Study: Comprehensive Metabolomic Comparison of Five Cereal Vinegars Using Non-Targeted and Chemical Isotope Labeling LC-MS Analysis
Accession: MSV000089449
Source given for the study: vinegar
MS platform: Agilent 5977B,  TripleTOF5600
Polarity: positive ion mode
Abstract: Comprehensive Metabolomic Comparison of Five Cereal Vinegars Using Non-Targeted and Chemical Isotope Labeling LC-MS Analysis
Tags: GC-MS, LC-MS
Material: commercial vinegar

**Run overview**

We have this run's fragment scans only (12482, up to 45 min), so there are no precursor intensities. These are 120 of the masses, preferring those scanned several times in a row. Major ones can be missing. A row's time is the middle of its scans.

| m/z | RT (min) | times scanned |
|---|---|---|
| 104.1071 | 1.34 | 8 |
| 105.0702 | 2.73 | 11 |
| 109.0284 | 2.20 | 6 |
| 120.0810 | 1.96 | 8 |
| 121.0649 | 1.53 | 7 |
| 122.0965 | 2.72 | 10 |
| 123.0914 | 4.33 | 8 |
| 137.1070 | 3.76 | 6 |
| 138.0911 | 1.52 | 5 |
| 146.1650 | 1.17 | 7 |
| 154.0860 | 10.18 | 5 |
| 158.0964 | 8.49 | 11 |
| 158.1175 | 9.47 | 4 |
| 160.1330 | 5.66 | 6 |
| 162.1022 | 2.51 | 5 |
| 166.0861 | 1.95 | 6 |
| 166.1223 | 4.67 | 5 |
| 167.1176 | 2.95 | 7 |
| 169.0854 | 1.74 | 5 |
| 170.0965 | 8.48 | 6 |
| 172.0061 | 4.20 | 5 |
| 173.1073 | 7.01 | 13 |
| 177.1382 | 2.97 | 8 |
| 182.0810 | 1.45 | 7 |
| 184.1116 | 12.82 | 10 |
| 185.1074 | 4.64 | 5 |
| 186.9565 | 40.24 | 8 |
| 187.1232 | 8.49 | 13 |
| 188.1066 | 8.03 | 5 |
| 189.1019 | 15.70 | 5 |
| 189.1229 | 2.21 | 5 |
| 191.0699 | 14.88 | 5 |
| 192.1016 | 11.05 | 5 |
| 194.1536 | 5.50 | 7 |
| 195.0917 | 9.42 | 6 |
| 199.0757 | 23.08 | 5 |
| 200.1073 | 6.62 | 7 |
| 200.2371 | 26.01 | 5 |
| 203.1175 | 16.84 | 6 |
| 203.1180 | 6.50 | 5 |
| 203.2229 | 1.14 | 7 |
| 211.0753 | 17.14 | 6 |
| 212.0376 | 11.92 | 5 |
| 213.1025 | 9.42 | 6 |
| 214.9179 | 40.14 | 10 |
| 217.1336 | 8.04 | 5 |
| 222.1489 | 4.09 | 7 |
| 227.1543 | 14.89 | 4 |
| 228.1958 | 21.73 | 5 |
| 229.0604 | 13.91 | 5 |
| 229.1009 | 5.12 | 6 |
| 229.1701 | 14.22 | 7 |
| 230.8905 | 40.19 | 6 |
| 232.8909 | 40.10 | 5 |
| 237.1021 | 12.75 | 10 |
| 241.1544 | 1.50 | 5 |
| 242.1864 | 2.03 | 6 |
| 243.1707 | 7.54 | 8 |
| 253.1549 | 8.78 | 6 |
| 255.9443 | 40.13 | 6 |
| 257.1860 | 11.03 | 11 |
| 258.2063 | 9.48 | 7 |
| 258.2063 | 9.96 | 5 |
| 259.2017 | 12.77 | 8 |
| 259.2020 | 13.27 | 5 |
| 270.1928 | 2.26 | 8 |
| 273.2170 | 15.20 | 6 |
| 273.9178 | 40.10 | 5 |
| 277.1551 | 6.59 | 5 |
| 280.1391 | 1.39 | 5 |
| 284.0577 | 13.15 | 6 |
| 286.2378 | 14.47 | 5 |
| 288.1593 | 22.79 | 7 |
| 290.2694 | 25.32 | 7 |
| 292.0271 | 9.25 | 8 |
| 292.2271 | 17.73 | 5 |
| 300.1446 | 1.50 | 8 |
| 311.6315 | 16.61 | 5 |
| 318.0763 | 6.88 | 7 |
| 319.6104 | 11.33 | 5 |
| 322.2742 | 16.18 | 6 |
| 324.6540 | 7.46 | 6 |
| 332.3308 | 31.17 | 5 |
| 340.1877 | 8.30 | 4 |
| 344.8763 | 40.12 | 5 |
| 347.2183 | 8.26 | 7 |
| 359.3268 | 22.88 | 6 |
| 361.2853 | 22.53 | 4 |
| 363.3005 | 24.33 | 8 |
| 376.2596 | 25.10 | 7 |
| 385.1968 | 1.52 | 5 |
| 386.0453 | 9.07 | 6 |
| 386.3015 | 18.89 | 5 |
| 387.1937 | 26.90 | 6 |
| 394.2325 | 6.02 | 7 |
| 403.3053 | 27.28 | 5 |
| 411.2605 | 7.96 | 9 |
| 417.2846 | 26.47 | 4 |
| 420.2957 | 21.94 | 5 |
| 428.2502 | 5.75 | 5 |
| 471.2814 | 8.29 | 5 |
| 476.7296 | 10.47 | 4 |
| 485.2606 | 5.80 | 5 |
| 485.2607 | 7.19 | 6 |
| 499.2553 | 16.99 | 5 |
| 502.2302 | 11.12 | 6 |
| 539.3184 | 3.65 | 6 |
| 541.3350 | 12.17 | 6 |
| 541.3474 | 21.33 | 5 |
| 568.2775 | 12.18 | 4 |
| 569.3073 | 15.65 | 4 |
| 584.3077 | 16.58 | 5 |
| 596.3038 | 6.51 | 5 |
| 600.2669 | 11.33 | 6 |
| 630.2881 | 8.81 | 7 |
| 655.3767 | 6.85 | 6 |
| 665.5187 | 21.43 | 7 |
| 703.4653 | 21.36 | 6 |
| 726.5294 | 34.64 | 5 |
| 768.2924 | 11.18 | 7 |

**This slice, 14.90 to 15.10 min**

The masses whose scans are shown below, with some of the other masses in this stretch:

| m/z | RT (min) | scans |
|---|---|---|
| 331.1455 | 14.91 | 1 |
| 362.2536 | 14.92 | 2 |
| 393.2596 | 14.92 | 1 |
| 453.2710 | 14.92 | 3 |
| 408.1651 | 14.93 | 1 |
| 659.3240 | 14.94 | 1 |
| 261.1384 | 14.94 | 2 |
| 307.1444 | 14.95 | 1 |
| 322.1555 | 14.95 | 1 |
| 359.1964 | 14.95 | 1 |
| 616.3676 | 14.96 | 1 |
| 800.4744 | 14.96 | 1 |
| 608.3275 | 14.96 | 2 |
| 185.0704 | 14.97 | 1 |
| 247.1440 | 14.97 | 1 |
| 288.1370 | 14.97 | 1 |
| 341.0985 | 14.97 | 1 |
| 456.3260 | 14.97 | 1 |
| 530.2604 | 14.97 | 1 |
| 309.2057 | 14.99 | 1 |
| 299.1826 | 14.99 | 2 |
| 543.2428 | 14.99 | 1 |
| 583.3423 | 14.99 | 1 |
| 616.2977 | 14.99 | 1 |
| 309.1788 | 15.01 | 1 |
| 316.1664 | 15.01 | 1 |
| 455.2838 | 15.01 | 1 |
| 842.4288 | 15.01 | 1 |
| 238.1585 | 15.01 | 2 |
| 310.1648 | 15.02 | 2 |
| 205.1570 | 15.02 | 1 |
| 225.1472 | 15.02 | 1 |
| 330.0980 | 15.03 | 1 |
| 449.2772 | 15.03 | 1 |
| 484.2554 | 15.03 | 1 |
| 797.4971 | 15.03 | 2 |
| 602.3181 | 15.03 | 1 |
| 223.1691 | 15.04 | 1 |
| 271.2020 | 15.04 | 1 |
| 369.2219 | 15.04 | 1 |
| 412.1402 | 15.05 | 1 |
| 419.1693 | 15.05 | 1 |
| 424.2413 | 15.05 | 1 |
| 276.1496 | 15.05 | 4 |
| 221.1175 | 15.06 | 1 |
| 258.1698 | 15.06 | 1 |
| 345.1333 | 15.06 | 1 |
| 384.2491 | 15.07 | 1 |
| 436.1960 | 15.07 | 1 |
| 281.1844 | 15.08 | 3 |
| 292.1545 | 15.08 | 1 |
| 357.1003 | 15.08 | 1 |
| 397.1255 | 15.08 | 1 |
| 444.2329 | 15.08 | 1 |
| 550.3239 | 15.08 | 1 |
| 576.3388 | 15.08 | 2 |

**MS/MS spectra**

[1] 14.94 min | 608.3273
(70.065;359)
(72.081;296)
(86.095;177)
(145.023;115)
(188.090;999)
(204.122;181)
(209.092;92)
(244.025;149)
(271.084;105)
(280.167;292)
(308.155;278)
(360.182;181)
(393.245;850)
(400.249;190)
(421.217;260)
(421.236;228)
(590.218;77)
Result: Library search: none. Formula: undetermined. By mass alone: 72.081 C4H10N+, 70.065 C4H8N+. Commonly read as 70.065 (proline immonium), though other structures fit.

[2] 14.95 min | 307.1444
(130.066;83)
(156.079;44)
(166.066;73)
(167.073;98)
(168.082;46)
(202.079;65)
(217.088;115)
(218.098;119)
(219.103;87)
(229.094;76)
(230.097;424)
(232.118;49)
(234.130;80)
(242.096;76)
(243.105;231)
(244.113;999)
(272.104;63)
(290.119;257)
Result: Ion C19H19N2O2+, likely [M+H]+ of C19H18N2O2; structure open. Confidence 0.98.
Peak formulas, by exact mass:
- 130.066: C9H8N+
- 166.066: C12H8N+
- 168.082: C12H10N+
- 217.088: C16H11N+•
- 218.098: C16H12N+ (C3H7NO2 lost)
- 230.097: C17H12N+ (C2H7NO2 lost)
- 242.096: C18H12N+
- 243.105: C18H13N+•
- 244.113: C18H14N+ (CH5NO2 lost)
- 290.119: C19H16NO2+ (NH3 lost)
Candidates for C19H18N2O2 [M+H]+, with the chance of each:
- O=C(O)C1Cc2c([nH]c3ccccc23)C(Cc2ccccc2)N1: 24%
- CC1(c2ccccc2)NC(C(=O)O)Cc2c1[nH]c1ccccc21: 3%
- other: 73%

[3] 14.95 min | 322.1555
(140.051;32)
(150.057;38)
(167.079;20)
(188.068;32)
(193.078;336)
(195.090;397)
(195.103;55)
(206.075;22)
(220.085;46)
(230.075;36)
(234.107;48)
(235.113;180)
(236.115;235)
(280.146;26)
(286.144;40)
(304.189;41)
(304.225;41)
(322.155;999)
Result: Best formula C16H20FN3O3 as [M+H]+; not identified further.
Peak formulas, by exact mass:
- 150.057: C5H9FNO3+
- 193.078: C10H10FN2O+
- 195.090: C10H13NO3+•
- 195.103: C11H15O3+
- 220.085: C11H12N2O3+•
- 234.107: C14H15FO2+•
- 235.113: C14H16FO2+ (C2H5N3O lost)
- 236.115: C12H16N2O3+•
- 280.146: C14H19FN3O2+ (C2H2O lost)
- 322.155: C16H21FN3O3+ (precursor)

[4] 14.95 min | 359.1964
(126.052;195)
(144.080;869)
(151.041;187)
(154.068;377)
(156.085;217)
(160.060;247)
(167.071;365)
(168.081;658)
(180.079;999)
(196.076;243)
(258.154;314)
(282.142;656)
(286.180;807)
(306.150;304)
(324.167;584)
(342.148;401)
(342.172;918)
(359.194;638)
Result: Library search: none. Formula: undetermined. Mass differences fit NH3 to 342.172.

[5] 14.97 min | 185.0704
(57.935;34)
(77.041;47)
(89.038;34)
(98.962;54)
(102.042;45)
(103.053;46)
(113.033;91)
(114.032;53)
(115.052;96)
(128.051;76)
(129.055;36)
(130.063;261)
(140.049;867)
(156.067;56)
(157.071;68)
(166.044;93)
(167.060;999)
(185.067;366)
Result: Best ion formula, uncertain: C11H9N2O+. This spectrum alone may not be enough to confirm it.

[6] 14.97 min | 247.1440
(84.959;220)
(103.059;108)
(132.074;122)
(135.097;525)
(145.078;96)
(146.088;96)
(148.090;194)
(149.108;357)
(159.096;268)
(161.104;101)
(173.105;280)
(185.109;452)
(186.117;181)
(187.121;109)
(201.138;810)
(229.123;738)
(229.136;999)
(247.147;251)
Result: Best ion formula, uncertain: C14H19N2O2+.

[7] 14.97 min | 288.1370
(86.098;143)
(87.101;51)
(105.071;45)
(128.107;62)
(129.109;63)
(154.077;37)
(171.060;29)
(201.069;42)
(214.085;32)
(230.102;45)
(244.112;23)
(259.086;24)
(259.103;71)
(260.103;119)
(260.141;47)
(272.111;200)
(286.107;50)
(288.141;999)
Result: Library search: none. Formula: undetermined. By mass alone: 105.071 C8H9+, 86.098 C5H12N+. Commonly read as 86.098 (leucine or isoleucine immonium), though other structures fit.

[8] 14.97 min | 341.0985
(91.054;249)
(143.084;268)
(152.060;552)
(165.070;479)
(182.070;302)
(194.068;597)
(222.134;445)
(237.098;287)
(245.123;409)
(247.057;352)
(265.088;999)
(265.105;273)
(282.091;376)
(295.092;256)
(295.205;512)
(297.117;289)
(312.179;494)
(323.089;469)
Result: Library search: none. Formula: undetermined. Mass differences fit H2O to 323.089. By mass alone: 91.054 C7H7+. Commonly read as 91.054 (benzyl or tropylium), though other structures fit.

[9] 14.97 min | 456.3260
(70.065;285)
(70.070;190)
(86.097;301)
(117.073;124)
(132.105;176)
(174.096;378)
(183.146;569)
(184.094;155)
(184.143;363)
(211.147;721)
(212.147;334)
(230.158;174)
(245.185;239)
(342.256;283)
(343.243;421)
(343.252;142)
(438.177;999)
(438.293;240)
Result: Best ion formula, uncertain: C23H43N4O5+. The selected precursor is its M+1 isotope peak.

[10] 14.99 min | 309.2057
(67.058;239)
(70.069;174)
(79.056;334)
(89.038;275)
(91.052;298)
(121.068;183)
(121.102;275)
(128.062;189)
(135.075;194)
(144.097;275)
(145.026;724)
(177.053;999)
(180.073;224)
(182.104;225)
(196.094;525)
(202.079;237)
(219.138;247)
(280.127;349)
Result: Best ion formula, uncertain: C18H29O4+. Some main peaks are unassigned, so the spectrum may be mixed.

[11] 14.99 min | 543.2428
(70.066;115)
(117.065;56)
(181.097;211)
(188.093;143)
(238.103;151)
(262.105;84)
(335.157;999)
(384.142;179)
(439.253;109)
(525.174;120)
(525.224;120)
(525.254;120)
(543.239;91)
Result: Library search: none. Formula: undetermined. By mass alone: 117.065 C4H9N2O2+, 70.066 C4H8N+.

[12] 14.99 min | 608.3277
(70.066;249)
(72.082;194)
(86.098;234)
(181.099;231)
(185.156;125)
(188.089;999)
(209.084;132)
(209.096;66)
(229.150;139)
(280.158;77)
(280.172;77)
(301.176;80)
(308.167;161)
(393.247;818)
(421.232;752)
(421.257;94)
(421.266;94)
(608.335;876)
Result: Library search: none. Formula: undetermined. By mass alone: 72.082 C4H10N+, 70.066 C4H8N+. Commonly read as 70.066 (proline immonium), though other structures fit.

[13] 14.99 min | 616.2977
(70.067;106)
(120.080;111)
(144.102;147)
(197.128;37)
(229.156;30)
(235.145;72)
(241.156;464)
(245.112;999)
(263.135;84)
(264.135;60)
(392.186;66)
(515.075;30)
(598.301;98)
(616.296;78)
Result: Ion C30H42N5O9+, likely [M+H]+ of C30H41N5O9; structure open. Confidence 0.92. Class: Polypeptides.
Peak formulas, by exact mass:
- 144.102: C7H14NO2+
- 235.145: C13H19N2O2+
- 241.156: C12H21N2O3+
- 263.135: C9H19N4O5+
- 264.135: C13H18N3O3+
- 392.186: C24H26NO4+
- 616.296: C30H42N5O9+ (precursor)
Candidates for C30H41N5O9 [M+H]+, with the chance of each:
- CCC(C)C(NC(=O)C1CCC(=O)N1)C(=O)NC(Cc1ccccc1)C(=O)N1CCCC1C(=O)NC(CCC(=O)O)C(=O)O (in silico): 10%
- CC(C)CC(NC(=O)C1CCC(=O)N1)C(=O)NC(Cc1ccccc1)C(=O)N1CCCC1C(=O)NC(CCC(=O)O)C(=O)O (in silico): 3%
- other: 87%

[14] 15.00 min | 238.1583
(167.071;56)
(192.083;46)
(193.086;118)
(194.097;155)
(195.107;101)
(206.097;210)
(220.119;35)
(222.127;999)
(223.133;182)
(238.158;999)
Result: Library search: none. Candidate ion formulas, none certain: C17H20N+, score 0.83. Top candidate: [M+H]+ of C17H19N. Under C17H20N+: assigned ions: 222.127 C16H16N+, 194.097 C14H12N+.

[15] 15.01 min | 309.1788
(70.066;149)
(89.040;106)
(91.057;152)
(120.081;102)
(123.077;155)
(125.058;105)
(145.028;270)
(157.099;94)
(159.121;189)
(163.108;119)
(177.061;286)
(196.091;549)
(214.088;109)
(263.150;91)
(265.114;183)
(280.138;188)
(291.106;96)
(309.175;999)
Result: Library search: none. Formula: undetermined. By mass alone: 89.040 C7H5+, 70.066 C4H8N+. Commonly read as 70.066 (proline immonium), though other structures fit.

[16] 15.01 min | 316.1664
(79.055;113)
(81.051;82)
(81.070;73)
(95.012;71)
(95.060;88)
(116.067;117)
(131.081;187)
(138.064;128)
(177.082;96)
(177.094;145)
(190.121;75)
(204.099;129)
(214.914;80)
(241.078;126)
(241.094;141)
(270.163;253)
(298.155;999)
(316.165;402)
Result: Best ion formula, uncertain: C17H22N3O3+.

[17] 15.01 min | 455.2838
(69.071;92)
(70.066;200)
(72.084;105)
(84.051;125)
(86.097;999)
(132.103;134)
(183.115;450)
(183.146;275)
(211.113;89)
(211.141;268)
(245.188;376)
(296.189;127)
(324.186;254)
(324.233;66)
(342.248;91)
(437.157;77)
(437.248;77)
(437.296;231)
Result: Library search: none. Formula: undetermined. By mass alone: 132.103 C6H14NO2+, 86.097 C5H12N+, 70.066 C4H8N+, 69.071 C5H9+. Commonly read as 86.097 (leucine or isoleucine immonium), 70.066 (proline immonium), though other structures fit.

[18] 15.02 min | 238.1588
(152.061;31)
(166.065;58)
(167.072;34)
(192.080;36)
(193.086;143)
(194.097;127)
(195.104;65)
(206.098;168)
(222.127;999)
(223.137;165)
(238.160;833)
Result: Ion C17H20N+, likely [M+H]+ of C17H19N; structure open. Confidence 0.89.
Peak formulas, by exact mass:
- 166.065: C12H8N+ (C5H12 lost)
- 194.097: C14H12N+ (C3H8 lost)
- 222.127: C16H16N+ (CH4 lost)
- 223.137: C16H17N+•
- 238.160: C17H20N+ (precursor)

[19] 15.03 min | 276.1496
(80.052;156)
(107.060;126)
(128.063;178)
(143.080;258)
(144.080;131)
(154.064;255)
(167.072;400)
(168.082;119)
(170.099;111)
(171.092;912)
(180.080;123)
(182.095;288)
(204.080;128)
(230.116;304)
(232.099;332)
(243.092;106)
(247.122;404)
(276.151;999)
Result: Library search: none. Formula: undetermined.

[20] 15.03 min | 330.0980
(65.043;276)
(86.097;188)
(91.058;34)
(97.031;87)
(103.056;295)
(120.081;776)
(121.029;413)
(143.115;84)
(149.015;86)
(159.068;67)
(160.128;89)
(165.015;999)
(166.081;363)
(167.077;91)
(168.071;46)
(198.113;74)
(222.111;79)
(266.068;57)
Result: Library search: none. Formula: undetermined. By mass alone: 120.081 C8H10N+, 103.056 C8H7+, 86.097 C5H12N+. Commonly read as 120.081 (phenylalanine immonium), 86.097 (leucine or isoleucine immonium), though other structures fit.

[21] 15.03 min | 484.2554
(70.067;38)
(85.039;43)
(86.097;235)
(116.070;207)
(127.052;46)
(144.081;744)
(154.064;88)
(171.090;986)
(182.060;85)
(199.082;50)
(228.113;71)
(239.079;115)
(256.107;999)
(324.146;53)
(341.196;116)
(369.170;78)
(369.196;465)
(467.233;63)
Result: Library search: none. Formula: undetermined. By mass alone: 144.081 C10H10N+, 86.097 C5H12N+. Commonly read as 86.097 (leucine or isoleucine immonium), though other structures fit.

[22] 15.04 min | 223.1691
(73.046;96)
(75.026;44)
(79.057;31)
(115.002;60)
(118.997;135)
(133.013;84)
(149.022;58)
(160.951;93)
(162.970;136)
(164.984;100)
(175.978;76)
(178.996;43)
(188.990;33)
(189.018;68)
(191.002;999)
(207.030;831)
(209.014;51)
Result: Best ion formula, uncertain: C14H23O2+. This spectrum alone may not be enough to confirm it. Some main peaks are unassigned, so the spectrum may be mixed.

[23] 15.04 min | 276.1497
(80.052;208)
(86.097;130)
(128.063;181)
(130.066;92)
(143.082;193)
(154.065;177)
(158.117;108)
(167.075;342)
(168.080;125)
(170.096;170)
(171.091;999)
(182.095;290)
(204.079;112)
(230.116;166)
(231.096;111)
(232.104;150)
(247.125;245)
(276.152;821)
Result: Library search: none. Formula: undetermined. By mass alone: 170.096 C12H12N+, 130.066 C9H8N+, 86.097 C5H12N+.

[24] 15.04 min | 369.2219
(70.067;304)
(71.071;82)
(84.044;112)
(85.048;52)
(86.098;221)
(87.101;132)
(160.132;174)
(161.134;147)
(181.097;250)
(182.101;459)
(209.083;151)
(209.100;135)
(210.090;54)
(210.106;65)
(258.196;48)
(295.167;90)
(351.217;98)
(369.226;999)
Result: Best ion formula, uncertain: C18H30N3O5+. The selected precursor is its M+1 isotope peak.

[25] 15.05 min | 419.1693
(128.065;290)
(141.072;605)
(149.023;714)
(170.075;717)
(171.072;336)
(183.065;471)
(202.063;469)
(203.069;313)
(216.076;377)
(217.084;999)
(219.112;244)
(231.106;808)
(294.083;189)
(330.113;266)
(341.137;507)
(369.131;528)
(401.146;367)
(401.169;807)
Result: Composition C22H27O8+; not identified further. Another ion of the same compound would help confirm this.

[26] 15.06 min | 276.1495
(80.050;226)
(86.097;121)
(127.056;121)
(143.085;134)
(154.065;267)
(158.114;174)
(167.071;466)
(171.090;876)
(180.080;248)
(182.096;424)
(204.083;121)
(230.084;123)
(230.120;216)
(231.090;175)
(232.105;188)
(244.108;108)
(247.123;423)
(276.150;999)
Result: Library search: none. Formula: undetermined. By mass alone: 86.097 C5H12N+, 80.050 C5H6N+.

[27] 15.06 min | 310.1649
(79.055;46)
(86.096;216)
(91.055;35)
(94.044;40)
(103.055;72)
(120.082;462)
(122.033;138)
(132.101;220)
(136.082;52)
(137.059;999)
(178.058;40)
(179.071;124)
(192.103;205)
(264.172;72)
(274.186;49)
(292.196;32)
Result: Best ion formula, uncertain: C16H24NO5+. Confidence 0.69.
Peak formulas, by exact mass:
- 79.055: C6H7+
- 86.096: C5H12N+
- 103.055: C8H7+
- 120.082: C8H10N+
- 137.059: C8H9O2+
- 179.071: C10H11O3+
- 192.103: C11H14NO2+

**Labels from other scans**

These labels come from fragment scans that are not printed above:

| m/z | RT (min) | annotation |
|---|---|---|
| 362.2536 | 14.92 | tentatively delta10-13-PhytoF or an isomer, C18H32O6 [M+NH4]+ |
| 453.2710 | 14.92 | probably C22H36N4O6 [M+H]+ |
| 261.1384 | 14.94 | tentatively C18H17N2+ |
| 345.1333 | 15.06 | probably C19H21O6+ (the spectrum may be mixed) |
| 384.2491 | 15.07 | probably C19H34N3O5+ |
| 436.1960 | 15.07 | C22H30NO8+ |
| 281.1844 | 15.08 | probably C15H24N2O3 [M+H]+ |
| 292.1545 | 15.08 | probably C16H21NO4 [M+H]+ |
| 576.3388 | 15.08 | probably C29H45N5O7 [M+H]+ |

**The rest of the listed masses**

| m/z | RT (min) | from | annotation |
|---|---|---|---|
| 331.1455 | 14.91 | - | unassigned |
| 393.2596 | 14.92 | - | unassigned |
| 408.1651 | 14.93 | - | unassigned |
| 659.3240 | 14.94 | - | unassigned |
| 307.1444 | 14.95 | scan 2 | probably C19H18N2O2 [M+H]+ |
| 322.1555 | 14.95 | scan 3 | probably C16H20FN3O3 [M+H]+ |
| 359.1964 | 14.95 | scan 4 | unassigned |
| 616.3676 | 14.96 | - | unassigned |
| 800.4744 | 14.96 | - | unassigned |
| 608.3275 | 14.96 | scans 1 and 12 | unassigned |
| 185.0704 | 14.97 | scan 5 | tentatively C11H9N2O+ |
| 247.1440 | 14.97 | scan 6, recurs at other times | tentatively C14H19N2O2+ (perhaps background, or a peak's tail) |
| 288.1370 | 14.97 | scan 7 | unassigned |
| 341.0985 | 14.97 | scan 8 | unassigned |
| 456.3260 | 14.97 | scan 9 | perhaps an isotope peak of C23H43N4O5+ |
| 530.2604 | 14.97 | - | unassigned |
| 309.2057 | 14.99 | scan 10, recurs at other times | tentatively C18H29O4+ (the spectrum may be mixed) (perhaps background, or a peak's tail) |
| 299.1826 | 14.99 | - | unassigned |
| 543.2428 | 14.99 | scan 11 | unassigned |
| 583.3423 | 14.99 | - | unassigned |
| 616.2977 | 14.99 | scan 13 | probably C30H41N5O9 [M+H]+ |
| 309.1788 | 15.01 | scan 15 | unassigned |
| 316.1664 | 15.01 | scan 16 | tentatively C17H22N3O3+ |
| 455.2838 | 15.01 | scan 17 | unassigned |
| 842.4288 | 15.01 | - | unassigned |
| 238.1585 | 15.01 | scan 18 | probably C17H19N [M+H]+ |
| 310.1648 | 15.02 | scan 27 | tentatively C16H24NO5+ |
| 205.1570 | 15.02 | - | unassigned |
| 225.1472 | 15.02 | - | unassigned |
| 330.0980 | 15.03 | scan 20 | unassigned |
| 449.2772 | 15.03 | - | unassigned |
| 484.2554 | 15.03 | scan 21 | unassigned |
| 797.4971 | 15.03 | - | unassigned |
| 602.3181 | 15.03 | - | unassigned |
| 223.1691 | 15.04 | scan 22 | tentatively C14H23O2+ (the spectrum may be mixed) |
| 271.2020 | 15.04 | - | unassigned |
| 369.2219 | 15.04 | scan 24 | perhaps an isotope peak of C18H30N3O5+ |
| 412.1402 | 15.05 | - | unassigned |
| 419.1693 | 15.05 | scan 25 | probably C22H27O8+ |
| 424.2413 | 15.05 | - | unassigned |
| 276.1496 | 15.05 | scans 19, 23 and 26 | unassigned |
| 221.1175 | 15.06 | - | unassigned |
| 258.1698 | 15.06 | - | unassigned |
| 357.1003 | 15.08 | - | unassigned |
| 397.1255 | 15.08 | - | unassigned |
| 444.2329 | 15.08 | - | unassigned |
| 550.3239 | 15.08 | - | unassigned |